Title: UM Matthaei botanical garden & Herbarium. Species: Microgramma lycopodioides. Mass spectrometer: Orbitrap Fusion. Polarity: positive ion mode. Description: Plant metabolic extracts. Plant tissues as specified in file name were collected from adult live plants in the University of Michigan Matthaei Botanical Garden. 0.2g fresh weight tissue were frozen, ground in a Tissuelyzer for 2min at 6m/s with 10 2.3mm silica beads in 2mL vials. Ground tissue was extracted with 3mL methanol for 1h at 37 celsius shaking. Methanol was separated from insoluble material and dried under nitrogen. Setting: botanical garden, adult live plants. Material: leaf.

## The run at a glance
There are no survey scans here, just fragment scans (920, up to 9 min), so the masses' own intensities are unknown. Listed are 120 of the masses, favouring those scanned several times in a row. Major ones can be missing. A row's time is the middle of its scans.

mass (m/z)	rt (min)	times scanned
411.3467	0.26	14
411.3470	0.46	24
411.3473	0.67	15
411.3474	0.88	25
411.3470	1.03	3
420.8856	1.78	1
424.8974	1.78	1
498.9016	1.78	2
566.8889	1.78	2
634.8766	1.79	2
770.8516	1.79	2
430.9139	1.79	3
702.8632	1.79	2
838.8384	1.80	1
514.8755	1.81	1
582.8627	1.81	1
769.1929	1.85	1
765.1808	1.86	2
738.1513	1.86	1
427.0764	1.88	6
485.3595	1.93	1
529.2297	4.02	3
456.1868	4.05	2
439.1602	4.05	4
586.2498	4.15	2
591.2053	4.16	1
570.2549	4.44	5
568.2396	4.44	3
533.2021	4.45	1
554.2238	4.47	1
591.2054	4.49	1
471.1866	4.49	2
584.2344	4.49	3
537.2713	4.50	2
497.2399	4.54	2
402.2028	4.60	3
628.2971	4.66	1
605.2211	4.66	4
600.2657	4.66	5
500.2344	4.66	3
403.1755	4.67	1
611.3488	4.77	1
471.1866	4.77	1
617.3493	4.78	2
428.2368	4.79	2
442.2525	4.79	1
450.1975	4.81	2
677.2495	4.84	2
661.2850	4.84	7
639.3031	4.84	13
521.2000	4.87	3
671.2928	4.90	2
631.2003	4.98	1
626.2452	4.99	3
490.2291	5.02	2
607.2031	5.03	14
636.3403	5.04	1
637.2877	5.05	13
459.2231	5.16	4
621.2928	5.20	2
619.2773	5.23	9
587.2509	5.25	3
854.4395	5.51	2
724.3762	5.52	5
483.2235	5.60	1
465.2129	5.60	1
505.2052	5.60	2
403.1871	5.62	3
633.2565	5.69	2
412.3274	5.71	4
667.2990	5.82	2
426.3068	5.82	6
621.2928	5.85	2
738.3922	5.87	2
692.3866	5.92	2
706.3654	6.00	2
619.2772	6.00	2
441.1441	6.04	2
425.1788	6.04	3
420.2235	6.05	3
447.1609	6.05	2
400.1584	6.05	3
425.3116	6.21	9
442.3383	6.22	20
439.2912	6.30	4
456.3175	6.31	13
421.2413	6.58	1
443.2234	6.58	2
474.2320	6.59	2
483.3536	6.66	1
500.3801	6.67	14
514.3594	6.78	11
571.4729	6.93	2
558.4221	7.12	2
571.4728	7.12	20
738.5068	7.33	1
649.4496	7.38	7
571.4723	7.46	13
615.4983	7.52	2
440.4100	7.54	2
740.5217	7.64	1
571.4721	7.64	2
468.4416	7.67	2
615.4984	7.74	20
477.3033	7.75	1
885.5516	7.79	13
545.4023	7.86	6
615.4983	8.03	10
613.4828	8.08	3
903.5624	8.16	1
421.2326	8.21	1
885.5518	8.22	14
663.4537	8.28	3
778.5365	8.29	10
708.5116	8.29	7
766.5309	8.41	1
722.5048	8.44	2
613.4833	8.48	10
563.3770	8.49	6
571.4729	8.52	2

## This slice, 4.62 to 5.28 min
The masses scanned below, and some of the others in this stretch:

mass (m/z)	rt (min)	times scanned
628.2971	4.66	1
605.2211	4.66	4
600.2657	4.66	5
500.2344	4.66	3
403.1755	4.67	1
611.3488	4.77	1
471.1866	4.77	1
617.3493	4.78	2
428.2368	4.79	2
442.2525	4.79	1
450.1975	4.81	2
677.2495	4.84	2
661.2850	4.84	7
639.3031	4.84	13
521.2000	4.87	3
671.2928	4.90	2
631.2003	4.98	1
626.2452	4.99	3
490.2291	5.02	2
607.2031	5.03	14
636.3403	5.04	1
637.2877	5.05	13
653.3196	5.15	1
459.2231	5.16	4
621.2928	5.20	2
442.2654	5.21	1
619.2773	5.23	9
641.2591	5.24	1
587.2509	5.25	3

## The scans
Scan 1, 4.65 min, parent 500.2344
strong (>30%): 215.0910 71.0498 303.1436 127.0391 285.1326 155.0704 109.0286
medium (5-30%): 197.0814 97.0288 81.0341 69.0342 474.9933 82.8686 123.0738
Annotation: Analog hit: Glucopyranoside, alpha-D-glucopyranosyl, 3-(2-methylpropanoate) | CC(C)C(=O)OC1C(O)C(CO)OC(OC2OC(CO)C(O)C(O)C2O)C1O | [M+NH4]+ | delta +70.0419 | +C4H6O. So [M+NH4]+ of C20H34O13. The link is tentative.
Peak assignments: 303.1436 = C14H23O7+ (C6H15NO6 lost); 215.0910 = C10H15O5+; 197.0814 = C10H13O4+; 155.0704 = C8H11O3+; 127.0391 = C6H7O3+; 109.0286 = C6H5O2+; 97.0288 = C5H5O2+; 81.0341 = C5H5O+; 71.0498 = C4H7O+; 69.0342 = C4H5O+

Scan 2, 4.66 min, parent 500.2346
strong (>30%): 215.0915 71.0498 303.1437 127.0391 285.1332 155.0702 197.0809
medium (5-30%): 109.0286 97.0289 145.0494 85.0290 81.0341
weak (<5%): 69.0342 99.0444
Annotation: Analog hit: Glucopyranoside, alpha-D-glucopyranosyl, 3-(2-methylpropanoate) | CC(C)C(=O)OC1C(O)C(CO)OC(OC2OC(CO)C(O)C(O)C2O)C1O | [M+NH4]+ | delta +70.0419 | +C4H6O. Formula C20H34O13, [M+NH4]+. The link is tentative.
Peak assignments: 303.1437 = C14H23O7+ (C6H15NO6 lost); 215.0915 = C10H15O5+; 197.0809 = C10H13O4+; 155.0702 = C8H11O3+; 145.0494 = C6H9O4+; 127.0391 = C6H7O3+; 109.0286 = C6H5O2+; 99.0444 = C5H7O2+; 97.0289 = C5H5O2+; 85.0290 = C4H5O2+; 81.0341 = C5H5O+; 71.0498 = C4H7O+; 69.0342 = C4H5O+

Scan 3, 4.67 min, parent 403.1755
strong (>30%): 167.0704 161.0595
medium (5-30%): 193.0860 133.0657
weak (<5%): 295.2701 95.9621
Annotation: Composition C22H27O7+; not identified further. Estimated probability 1.00.
Ranked candidates for C22H28O8 [M+H-H2O]+: 19% COc1cc(CC(CO)Oc2c(OC)cc(C=CCO)cc2OC)cc(OC)c1O; 81% none of these
Peak assignments: 193.0860 = C11H13O3+; 167.0704 = C9H11O3+; 161.0595 = C10H9O2+; 133.0657 = C9H9O+

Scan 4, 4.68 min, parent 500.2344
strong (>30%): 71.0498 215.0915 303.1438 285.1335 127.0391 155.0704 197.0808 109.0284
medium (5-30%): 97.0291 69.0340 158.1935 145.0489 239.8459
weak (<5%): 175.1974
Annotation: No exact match. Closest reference: Glucopyranoside, alpha-D-glucopyranosyl, 3-(2-methylpropanoate), CC(C)C(=O)OC1C(O)C(CO)OC(OC2OC(CO)C(O)C(O)C2O)C1O ([M+NH4]+ 430.1919), shifted by +70.0419 (+C4H6O). Ion C20H38NO13+, neutral C20H34O13. The link is tentative.
Peak assignments: 303.1438 = C14H23O7+ (C6H15NO6 lost); 215.0915 = C10H15O5+; 197.0808 = C10H13O4+; 155.0704 = C8H11O3+; 145.0489 = C6H9O4+; 127.0391 = C6H7O3+; 109.0284 = C6H5O2+; 97.0291 = C5H5O2+; 71.0498 = C4H7O+; 69.0340 = C4H5O+

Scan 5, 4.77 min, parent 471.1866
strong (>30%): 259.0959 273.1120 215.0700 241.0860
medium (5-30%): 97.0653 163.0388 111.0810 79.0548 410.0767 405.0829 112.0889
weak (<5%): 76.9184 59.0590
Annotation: Best ion formula, uncertain: C22H31O11+. Estimated probability 0.78.
Peak assignments: 273.1120 = C16H17O4+ (C6H14O7 lost); 259.0959 = C15H15O4+; 241.0860 = C15H13O3+; 215.0700 = C13H11O3+; 163.0388 = C9H7O3+; 111.0810 = C7H11O+; 97.0653 = C6H9O+; 79.0548 = C6H7+

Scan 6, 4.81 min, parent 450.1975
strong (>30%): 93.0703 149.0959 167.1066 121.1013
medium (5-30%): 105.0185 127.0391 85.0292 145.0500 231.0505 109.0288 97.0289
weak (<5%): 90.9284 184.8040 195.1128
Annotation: C19H32NO11+; most likely C19H28O11 as [M+NH4]+. No structure assigned. Estimated probability 0.99.
Peak assignments: 231.0505 = C9H11O7+; 167.1066 = C10H15O2+; 149.0959 = C10H13O+; 145.0500 = C6H9O4+; 127.0391 = C6H7O3+; 121.1013 = C9H13+; 109.0288 = C6H5O2+; 105.0185 = C3H5O4+; 97.0289 = C5H5O2+; 93.0703 = C7H9+; 85.0292 = C4H5O2+

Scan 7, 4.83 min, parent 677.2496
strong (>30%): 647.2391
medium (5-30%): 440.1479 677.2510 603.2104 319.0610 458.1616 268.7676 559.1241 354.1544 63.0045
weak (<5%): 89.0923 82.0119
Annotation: Neutral losses: CH2O to 647.2391. Formula candidates: C39H37N2O9+, score 0.13.

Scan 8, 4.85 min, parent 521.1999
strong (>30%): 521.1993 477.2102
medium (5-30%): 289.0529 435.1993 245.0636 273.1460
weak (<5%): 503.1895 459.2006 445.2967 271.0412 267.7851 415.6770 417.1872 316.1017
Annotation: C24H34NaO11+; most likely C24H34O11 as [M+Na]+. No structure assigned. Estimated probability 0.96.
Peak assignments: 521.1993 = C24H34NaO11+ precursor; 503.1895 = C24H32NaO10+ (H2O lost); 477.2102 = C23H34NaO9+ (CO2 lost); 459.2006 = C23H32NaO8+ (CH2O3 lost); 435.1993 = C21H32NaO8+ (C3H2O3 lost); 417.1872 = C21H30NaO7+ (C3H4O4 lost); 289.0529 = C9H14NaO9+; 273.1460 = C15H22NaO3+; 245.0636 = C8H14NaO7+

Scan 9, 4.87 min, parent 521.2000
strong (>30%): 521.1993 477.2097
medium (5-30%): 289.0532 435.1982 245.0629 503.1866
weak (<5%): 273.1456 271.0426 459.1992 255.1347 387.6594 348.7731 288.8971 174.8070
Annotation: C24H34NaO11+; most likely C24H34O11 as [M+Na]+. No structure assigned. Estimated probability 0.97.
Peak assignments: 521.1993 = C24H34NaO11+ precursor; 477.2097 = C23H34NaO9+ (CO2 lost); 459.1992 = C23H32NaO8+ (CH2O3 lost); 435.1982 = C21H32NaO8+ (C3H2O3 lost); 289.0532 = C9H14NaO9+; 273.1456 = C15H22NaO3+; 271.0426 = C9H12NaO8+; 255.1347 = C15H20NaO2+; 245.0629 = C8H14NaO7+

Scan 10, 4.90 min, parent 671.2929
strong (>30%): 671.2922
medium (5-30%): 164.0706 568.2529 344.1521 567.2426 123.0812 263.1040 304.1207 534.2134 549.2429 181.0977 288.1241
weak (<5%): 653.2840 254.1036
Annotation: Neutral losses: H2O to 653.2840. Fragments with one fitting formula: 123.0812 C8H11O+. Formula candidates: C33H43N4O11+, score 0.15.

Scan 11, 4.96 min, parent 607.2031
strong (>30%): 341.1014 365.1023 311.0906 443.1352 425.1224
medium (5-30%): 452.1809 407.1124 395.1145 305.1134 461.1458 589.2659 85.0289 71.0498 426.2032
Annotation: Tentative: embinin (C29H34O14, [M+H]+), COc1ccc(-c2cc(=O)c3c(O)c(C4OC(CO)C(O)C(O)C4OC4OC(C)C(O)C(O)C4O)c(OC)cc3o2)cc1, or a close isomer.
Peak assignments: 443.1352 = C23H23O9+ (C6H12O5 lost); 425.1224 = C23H21O8+ (C6H14O6 lost); 395.1145 = C22H19O7+; 365.1023 = C21H17O6+; 341.1014 = C19H17O6+; 311.0906 = C18H15O5+; 85.0289 = C4H5O2+; 71.0498 = C4H7O+

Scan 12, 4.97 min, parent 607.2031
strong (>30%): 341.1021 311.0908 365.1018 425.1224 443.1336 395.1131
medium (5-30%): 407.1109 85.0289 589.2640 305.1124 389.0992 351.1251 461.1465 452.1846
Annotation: Putatively embinin (C29H34O14, [M+H]+): COc1ccc(-c2cc(=O)c3c(O)c(C4OC(CO)C(O)C(O)C4OC4OC(C)C(O)C(O)C4O)c(OC)cc3o2)cc1 A positional isomer or stereoisomer could give the same spectrum. (Phenylpropanoids and polyketides > Flavonoids).
Peak assignments: 443.1336 = C23H23O9+ (C6H12O5 lost); 425.1224 = C23H21O8+ (C6H14O6 lost); 395.1131 = C22H19O7+; 365.1018 = C21H17O6+; 341.1021 = C19H17O6+; 311.0908 = C18H15O5+; 85.0289 = C4H5O2+

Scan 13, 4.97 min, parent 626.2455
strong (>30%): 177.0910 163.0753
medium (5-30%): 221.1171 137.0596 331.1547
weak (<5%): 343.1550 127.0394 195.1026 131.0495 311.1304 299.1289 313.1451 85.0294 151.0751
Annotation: C29H40NO14+; most likely C29H36O14 as [M+NH4]+. No structure assigned. Estimated probability 0.90.
Ranked candidates for C29H36O14 [M+NH4]+: 19% COc1cc(C2Oc3c(OC)cc(CCCO)cc3C2COC2OC(COC(=O)CC(=O)O)C(O)C(O)C2O)ccc1O (in silico); 81% none of these
Peak assignments: 343.1550 = C20H23O5+; 331.1547 = C19H23O5+; 221.1171 = C13H17O3+; 177.0910 = C11H13O2+; 163.0753 = C10H11O2+; 137.0596 = C8H9O2+; 127.0394 = C6H7O3+

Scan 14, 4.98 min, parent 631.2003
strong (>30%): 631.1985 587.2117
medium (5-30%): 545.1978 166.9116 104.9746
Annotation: Elutes with scan 13, and together they fit one molecule, C29H36O14, as [M+NH4]+ there and [M+Na]+ here. The ion is then C29H36NaO14+.
Peak assignments: 631.1985 = C29H36NaO14+ precursor; 587.2117 = C28H36NaO12+ (CO2 lost); 545.1978 = C26H34NaO11+ (C3H2O3 lost)

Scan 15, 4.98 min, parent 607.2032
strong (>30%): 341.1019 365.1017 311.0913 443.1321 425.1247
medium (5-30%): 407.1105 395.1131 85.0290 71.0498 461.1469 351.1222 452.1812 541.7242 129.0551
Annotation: [M+H]+, C29H34O14, C1(O)C(C)OC(OC2C(c3c(OC)cc4oc(-c5ccc(OC)cc5)cc(=O)c4c3O)OC(CO)C(O)C2O)C(O)C1O, embinin [level 2] Isomers are not excluded. Class: Flavonoids.
Peak assignments: 443.1321 = C23H23O9+ (C6H12O5 lost); 425.1247 = C23H21O8+ (C6H14O6 lost); 395.1131 = C22H19O7+; 365.1017 = C21H17O6+; 351.1222 = C21H19O5+; 341.1019 = C19H17O6+; 311.0913 = C18H15O5+; 129.0551 = C6H9O3+; 85.0290 = C4H5O2+; 71.0498 = C4H7O+

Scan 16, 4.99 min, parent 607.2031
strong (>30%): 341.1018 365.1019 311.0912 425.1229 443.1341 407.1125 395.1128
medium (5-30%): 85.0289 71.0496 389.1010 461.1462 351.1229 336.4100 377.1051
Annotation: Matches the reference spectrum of embinin. Formula C29H34O14, ion [M+H]+, structure COc1ccc(-c2cc(=O)c3c(O)c(C4OC(CO)C(O)C(O)C4OC4OC(C)C(O)C(O)C4O)c(OC)cc3o2)cc1. Stereochemistry is not determined.
Peak assignments: 443.1341 = C23H23O9+ (C6H12O5 lost); 425.1229 = C23H21O8+ (C6H14O6 lost); 395.1128 = C22H19O7+; 365.1019 = C21H17O6+; 351.1229 = C21H19O5+; 341.1018 = C19H17O6+; 311.0912 = C18H15O5+; 85.0289 = C4H5O2+; 71.0496 = C4H7O+

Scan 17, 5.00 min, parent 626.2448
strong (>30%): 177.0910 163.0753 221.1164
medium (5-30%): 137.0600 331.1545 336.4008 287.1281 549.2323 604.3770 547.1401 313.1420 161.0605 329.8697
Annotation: C29H40NO14+; most likely C29H36O14 as [M+NH4]+. No structure assigned. Estimated probability 0.88.
Ranked candidates for C29H36O14 [M+NH4]+: 19% COc1cc(C2Oc3c(OC)cc(CCCO)cc3C2COC2OC(COC(=O)CC(=O)O)C(O)C(O)C2O)ccc1O (in silico); 81% none of these
Peak assignments: 549.2323 = C28H37O11+ (CH3NO3 lost); 331.1545 = C19H23O5+; 287.1281 = C17H19O4+; 221.1164 = C13H17O3+; 177.0910 = C11H13O2+; 163.0753 = C10H11O2+; 161.0605 = C10H9O2+; 137.0600 = C8H9O2+

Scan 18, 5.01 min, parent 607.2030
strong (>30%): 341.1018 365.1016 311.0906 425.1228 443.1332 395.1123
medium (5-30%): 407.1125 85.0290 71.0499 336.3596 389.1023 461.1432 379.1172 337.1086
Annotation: [M+H]+, C29H34O14, COc1ccc(-c2cc(=O)c3c(O)c(C4OC(CO)C(O)C(O)C4OC4OC(C)C(O)C(O)C4O)c(OC)cc3o2)cc1, embinin [level 2] Regioisomers cannot be ruled out by MS2.
Peak assignments: 443.1332 = C23H23O9+ (C6H12O5 lost); 425.1228 = C23H21O8+ (C6H14O6 lost); 395.1123 = C22H19O7+; 379.1172 = C22H19O6+; 365.1016 = C21H17O6+; 341.1018 = C19H17O6+; 337.1086 = C20H17O5+; 311.0906 = C18H15O5+; 85.0290 = C4H5O2+; 71.0499 = C4H7O+

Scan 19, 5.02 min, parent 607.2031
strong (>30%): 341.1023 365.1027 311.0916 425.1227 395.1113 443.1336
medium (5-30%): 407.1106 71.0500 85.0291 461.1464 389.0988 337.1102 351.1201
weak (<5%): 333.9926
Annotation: Putatively embinin (C29H34O14, [M+H]+): COc1ccc(-c2cc(=O)c3c(O)c(C4OC(CO)C(O)C(O)C4OC4OC(C)C(O)C(O)C4O)c(OC)cc3o2)cc1 No standard was run, so an isomer is possible.
Peak assignments: 443.1336 = C23H23O9+ (C6H12O5 lost); 425.1227 = C23H21O8+ (C6H14O6 lost); 395.1113 = C22H19O7+; 365.1027 = C21H17O6+; 341.1023 = C19H17O6+; 311.0916 = C18H15O5+; 85.0291 = C4H5O2+; 71.0500 = C4H7O+

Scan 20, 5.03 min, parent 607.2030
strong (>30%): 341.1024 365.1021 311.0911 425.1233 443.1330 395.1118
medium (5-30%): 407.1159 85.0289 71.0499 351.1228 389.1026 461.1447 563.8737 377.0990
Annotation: [M+H]+ of embinin (C29H34O14); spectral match. COc1ccc(-c2cc(=O)c3c(O)c(C4OC(CO)C(O)C(O)C4OC4OC(C)C(O)C(O)C4O)c(OC)cc3o2)cc1 Stereochemistry is not determined. Compound class: Phenylpropanoids and polyketides > Flavonoids.
Peak assignments: 443.1330 = C23H23O9+ (C6H12O5 lost); 425.1233 = C23H21O8+ (C6H14O6 lost); 395.1118 = C22H19O7+; 365.1021 = C21H17O6+; 351.1228 = C21H19O5+; 341.1024 = C19H17O6+; 311.0911 = C18H15O5+; 85.0289 = C4H5O2+; 71.0499 = C4H7O+

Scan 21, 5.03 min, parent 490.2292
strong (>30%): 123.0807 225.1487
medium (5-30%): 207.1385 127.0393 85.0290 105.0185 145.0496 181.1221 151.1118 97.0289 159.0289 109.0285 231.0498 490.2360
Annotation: C22H36NO11+; most likely C22H32O11 as [M+NH4]+. No structure assigned. Estimated probability 0.98.
Peak assignments: 231.0498 = C9H11O7+; 225.1487 = C13H21O3+; 207.1385 = C13H19O2+; 181.1221 = C11H17O2+; 159.0289 = C6H7O5+; 151.1118 = C10H15O+; 145.0496 = C6H9O4+; 127.0393 = C6H7O3+; 123.0807 = C8H11O+; 109.0285 = C6H5O2+; 105.0185 = C3H5O4+; 97.0289 = C5H5O2+; 85.0290 = C4H5O2+

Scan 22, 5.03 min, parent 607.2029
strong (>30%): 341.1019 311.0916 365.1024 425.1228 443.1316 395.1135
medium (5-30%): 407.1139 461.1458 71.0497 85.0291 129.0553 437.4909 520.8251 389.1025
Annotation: Neutral formula C29H34O14 ([M+H]+); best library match embinin, SMILES COc1ccc(-c2cc(=O)c3c(O)c(C4OC(CO)C(O)C(O)C4OC4OC(C)C(O)C(O)C4O)c(OC)cc3o2)cc1. Stereochemistry is not determined.
Peak assignments: 425.1228 = C23H21O8+ (C6H14O6 lost); 395.1135 = C22H19O7+; 365.1024 = C21H17O6+; 341.1019 = C19H17O6+; 311.0916 = C18H15O5+; 129.0553 = C6H9O3+; 85.0291 = C4H5O2+; 71.0497 = C4H7O+

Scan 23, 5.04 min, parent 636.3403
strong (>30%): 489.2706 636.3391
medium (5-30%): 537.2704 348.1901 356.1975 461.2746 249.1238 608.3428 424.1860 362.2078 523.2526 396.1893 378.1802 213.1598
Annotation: Best ion formula, uncertain: C34H46N5O7+. Estimated probability 0.82.
Ranked candidates for C34H45N5O7 [M+H]+: 9% CC(C)CC1NC(=O)C(Cc2ccc(O)cc2)NC(=O)C2CC(O)CN2C(=O)C(Cc2ccccc2)NC(=O)C(C(C)C)NC1=O (in silico); 4% CC(C)CC(C(=O)O)N1CCC=CCCNC(Cc2ccc(O)cc2)C(=O)NCC(=O)NCC(=O)NC(Cc2ccccc2)C1=O; 87% none of these
Peak assignments: 636.3391 = C34H46N5O7+ precursor; 608.3428 = C33H46N5O6+ (CO lost); 537.2704 = C29H37N4O6+ (C5H9NO lost); 489.2706 = C25H37N4O6+ (C9H9NO lost); 461.2746 = C24H37N4O5+ (C10H9NO2 lost); 424.1860 = C23H26N3O5+; 396.1893 = C17H26N5O6+; 378.1802 = C22H24N3O3+; 362.2078 = C19H28N3O4+; 356.1975 = C20H26N3O3+; 249.1238 = C13H17N2O3+; 213.1598 = C11H21N2O2+

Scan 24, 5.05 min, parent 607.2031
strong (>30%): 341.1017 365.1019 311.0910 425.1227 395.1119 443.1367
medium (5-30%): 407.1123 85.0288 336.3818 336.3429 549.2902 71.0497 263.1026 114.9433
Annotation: [M+H]+, C29H34O14, COc1ccc(-c2cc(=O)c3c(O)c(C4OC(CO)C(O)C(O)C4OC4OC(C)C(O)C(O)C4O)c(OC)cc3o2)cc1, embinin [level 2] Isomers are not excluded. (Phenylpropanoids and polyketides / Flavonoids).
Peak assignments: 425.1227 = C23H21O8+ (C6H14O6 lost); 395.1119 = C22H19O7+; 365.1019 = C21H17O6+; 341.1017 = C19H17O6+; 311.0910 = C18H15O5+; 85.0288 = C4H5O2+; 71.0497 = C4H7O+

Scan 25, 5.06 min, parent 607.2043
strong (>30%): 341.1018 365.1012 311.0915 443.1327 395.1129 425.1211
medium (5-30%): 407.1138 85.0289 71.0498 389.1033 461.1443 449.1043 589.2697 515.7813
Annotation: [M+H]+, C29H34O14, COc1ccc(-c2cc(=O)c3c(O)c(C4OC(CO)C(O)C(O)C4OC4OC(C)C(O)C(O)C4O)c(OC)cc3o2)cc1, embinin [level 2] A positional isomer or stereoisomer could give the same spectrum.
Peak assignments: 443.1327 = C23H23O9+ (C6H12O5 lost); 395.1129 = C22H19O7+; 365.1012 = C21H17O6+; 341.1018 = C19H17O6+; 311.0915 = C18H15O5+; 85.0289 = C4H5O2+; 71.0498 = C4H7O+

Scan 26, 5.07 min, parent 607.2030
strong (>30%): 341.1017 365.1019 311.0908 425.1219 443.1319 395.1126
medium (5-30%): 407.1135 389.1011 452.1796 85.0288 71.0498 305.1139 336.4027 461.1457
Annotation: C29H34O14, seen as [M+H]+. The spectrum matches embinin, COc1ccc(-c2cc(=O)c3c(O)c(C4OC(CO)C(O)C(O)C4OC4OC(C)C(O)C(O)C4O)c(OC)cc3o2)cc1 (MSI level 2). Regioisomers cannot be ruled out by MS2. Compound class: Phenylpropanoids and polyketides / Flavonoids.
Peak assignments: 443.1319 = C23H23O9+ (C6H12O5 lost); 425.1219 = C23H21O8+ (C6H14O6 lost); 395.1126 = C22H19O7+; 365.1019 = C21H17O6+; 341.1017 = C19H17O6+; 311.0908 = C18H15O5+; 85.0288 = C4H5O2+; 71.0498 = C4H7O+

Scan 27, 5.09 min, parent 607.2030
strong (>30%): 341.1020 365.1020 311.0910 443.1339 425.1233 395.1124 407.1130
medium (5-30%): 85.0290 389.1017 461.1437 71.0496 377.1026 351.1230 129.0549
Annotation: Level 2: embinin | C29H34O14 | [M+H]+ | COc1ccc(-c2cc(=O)c3c(O)c(C4OC(CO)C(O)C(O)C4OC4OC(C)C(O)C(O)C4O)c(OC)cc3o2)cc1 Isomers are not excluded.
Peak assignments: 443.1339 = C23H23O9+ (C6H12O5 lost); 425.1233 = C23H21O8+ (C6H14O6 lost); 395.1124 = C22H19O7+; 365.1020 = C21H17O6+; 351.1230 = C21H19O5+; 341.1020 = C19H17O6+; 311.0910 = C18H15O5+; 129.0549 = C6H9O3+; 85.0290 = C4H5O2+; 71.0496 = C4H7O+

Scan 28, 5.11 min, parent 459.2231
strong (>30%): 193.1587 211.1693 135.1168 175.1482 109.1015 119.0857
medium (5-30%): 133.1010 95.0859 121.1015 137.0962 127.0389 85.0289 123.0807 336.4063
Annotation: Tentatively CC1=CC(=O)CC(C)(C)C1CCC(C)OC1OC(COC(=O)CC(=O)O)C(O)C(O)C1O or a related isomer (C22H34O10, [M+H]+). Estimated probability 0.70. Class: Fatty Acyls.
Peak assignments: 211.1693 = C13H23O2+; 193.1587 = C13H21O+; 175.1482 = C13H19+; 137.0962 = C9H13O+; 135.1168 = C10H15+; 133.1010 = C10H13+; 127.0389 = C6H7O3+; 123.0807 = C8H11O+; 121.1015 = C9H13+; 119.0857 = C9H11+; 109.1015 = C8H13+; 95.0859 = C7H11+; 85.0289 = C4H5O2+

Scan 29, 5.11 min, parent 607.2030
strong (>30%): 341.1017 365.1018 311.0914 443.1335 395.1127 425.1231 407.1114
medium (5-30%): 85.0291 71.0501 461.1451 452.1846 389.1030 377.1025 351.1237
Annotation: Level 2: embinin | C29H34O14 | [M+H]+ | COc1ccc(-c2cc(=O)c3c(O)c(C4OC(CO)C(O)C(O)C4OC4OC(C)C(O)C(O)C4O)c(OC)cc3o2)cc1 Stereochemistry is not determined. Class: Flavonoids.
Peak assignments: 443.1335 = C23H23O9+ (C6H12O5 lost); 425.1231 = C23H21O8+ (C6H14O6 lost); 395.1127 = C22H19O7+; 365.1018 = C21H17O6+; 351.1237 = C21H19O5+; 341.1017 = C19H17O6+; 311.0914 = C18H15O5+; 85.0291 = C4H5O2+; 71.0501 = C4H7O+

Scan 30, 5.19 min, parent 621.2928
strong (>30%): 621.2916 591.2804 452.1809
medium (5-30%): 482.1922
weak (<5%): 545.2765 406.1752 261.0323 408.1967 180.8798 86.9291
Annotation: Best ion formula, uncertain: C32H45O12+. This scan alone may not settle the call. Estimated probability 0.59.
Peak assignments: 621.2916 = C32H45O12+ precursor; 591.2804 = C31H43O11+ (CH2O lost)

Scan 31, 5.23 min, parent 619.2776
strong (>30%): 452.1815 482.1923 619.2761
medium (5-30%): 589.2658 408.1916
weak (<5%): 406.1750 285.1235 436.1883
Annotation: C33H39N4O8+; most likely C33H38N4O8 as [M+H]+. No structure assigned. Estimated probability 0.75.
Peak assignments: 619.2761 = C33H39N4O8+ precursor; 589.2658 = C32H37N4O7+ (CH2O lost); 482.1923 = C25H28N3O7+ (C8H11NO lost); 452.1815 = C24H26N3O6+ (C9H13NO2 lost); 408.1916 = C23H26N3O4+

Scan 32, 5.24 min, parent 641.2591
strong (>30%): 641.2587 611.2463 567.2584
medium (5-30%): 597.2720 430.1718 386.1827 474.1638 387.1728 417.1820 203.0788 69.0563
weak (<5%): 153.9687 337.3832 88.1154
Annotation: Comes out with scan 31, and the two masses fit one molecule, C33H38N4O8, as [M+H]+ there and [M+Na]+ here. From this scan alone: Best ion formula, uncertain: C32H42NaO12+. This scan alone may not settle the call. Estimated probability 0.73.
Peak assignments: 641.2587 = C32H42NaO12+ precursor; 611.2463 = C31H40NaO11+ (CH2O lost)

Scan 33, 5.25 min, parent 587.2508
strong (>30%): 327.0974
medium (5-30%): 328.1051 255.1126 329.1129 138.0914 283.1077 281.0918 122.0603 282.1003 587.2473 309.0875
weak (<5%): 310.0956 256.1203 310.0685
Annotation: C32H35N4O7+; most likely C32H34N4O7 as [M+H]+. No structure assigned. Estimated probability 0.86.
Peak assignments: 587.2473 = C32H35N4O7+ precursor; 329.1129 = C17H17N2O5+; 328.1051 = C17H16N2O5+•; 327.0974 = C17H15N2O5+; 309.0875 = C17H13N2O4+; 283.1077 = C16H15N2O3+; 281.0918 = C16H13N2O3+; 255.1126 = C15H15N2O2+; 138.0914 = C8H12NO+; 122.0603 = C7H8NO+

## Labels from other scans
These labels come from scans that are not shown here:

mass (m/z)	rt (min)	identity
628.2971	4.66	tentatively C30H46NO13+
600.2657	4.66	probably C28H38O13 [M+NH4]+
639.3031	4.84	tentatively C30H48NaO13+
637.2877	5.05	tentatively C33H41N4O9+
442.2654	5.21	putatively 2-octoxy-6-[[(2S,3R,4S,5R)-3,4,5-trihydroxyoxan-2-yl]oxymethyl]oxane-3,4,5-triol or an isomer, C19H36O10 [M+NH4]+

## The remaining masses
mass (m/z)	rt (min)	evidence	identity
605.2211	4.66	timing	probably [M+Na]+ of the molecule that gives 600.2657 (C28H38O13)
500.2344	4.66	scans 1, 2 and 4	probably C20H34O13 [M+NH4]+
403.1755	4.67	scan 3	C22H27O7+
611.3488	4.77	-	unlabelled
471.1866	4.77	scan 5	tentatively C22H31O11+
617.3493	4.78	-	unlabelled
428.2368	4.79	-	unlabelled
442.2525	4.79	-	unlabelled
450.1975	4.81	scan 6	probably C19H28O11 [M+NH4]+
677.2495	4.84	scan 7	unlabelled
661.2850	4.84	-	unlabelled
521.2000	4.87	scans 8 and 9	probably C24H34O11 [M+Na]+
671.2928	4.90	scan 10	unlabelled
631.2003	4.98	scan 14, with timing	probably [M+Na]+ of the molecule that gives 626.2452 (C29H36O14)
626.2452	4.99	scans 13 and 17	probably C29H36O14 [M+NH4]+
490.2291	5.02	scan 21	probably C22H32O11 [M+NH4]+
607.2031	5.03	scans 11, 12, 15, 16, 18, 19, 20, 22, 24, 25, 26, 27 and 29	putatively embinin or an isomer, C29H34O14 [M+H]+
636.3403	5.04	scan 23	tentatively C34H46N5O7+
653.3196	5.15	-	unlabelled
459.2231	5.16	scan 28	tentatively CC1=CC(=O)CC(C)(C)C1CCC(C)OC1OC(COC(=O)CC(=O)O)C(O)C(O)C1O or an isomer, C22H34O10 [M+H]+
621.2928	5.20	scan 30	tentatively C32H45O12+
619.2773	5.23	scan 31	probably C33H38N4O8 [M+H]+
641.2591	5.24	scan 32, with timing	tentatively C32H42NaO12+, though it may just be [M+Na]+ of the molecule that gives 619.2773 (C33H38N4O8)
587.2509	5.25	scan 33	probably C32H34N4O7 [M+H]+

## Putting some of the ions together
- At 4.66 min, 2 masses probably come from one molecule, C28H38O13: 600.2657 [M+NH4]+ and 605.2211 [M+Na]+.
- At 4.99 min, 2 masses probably come from one molecule, C29H36O14: 626.2452 [M+NH4]+ and 631.2003 [M+Na]+.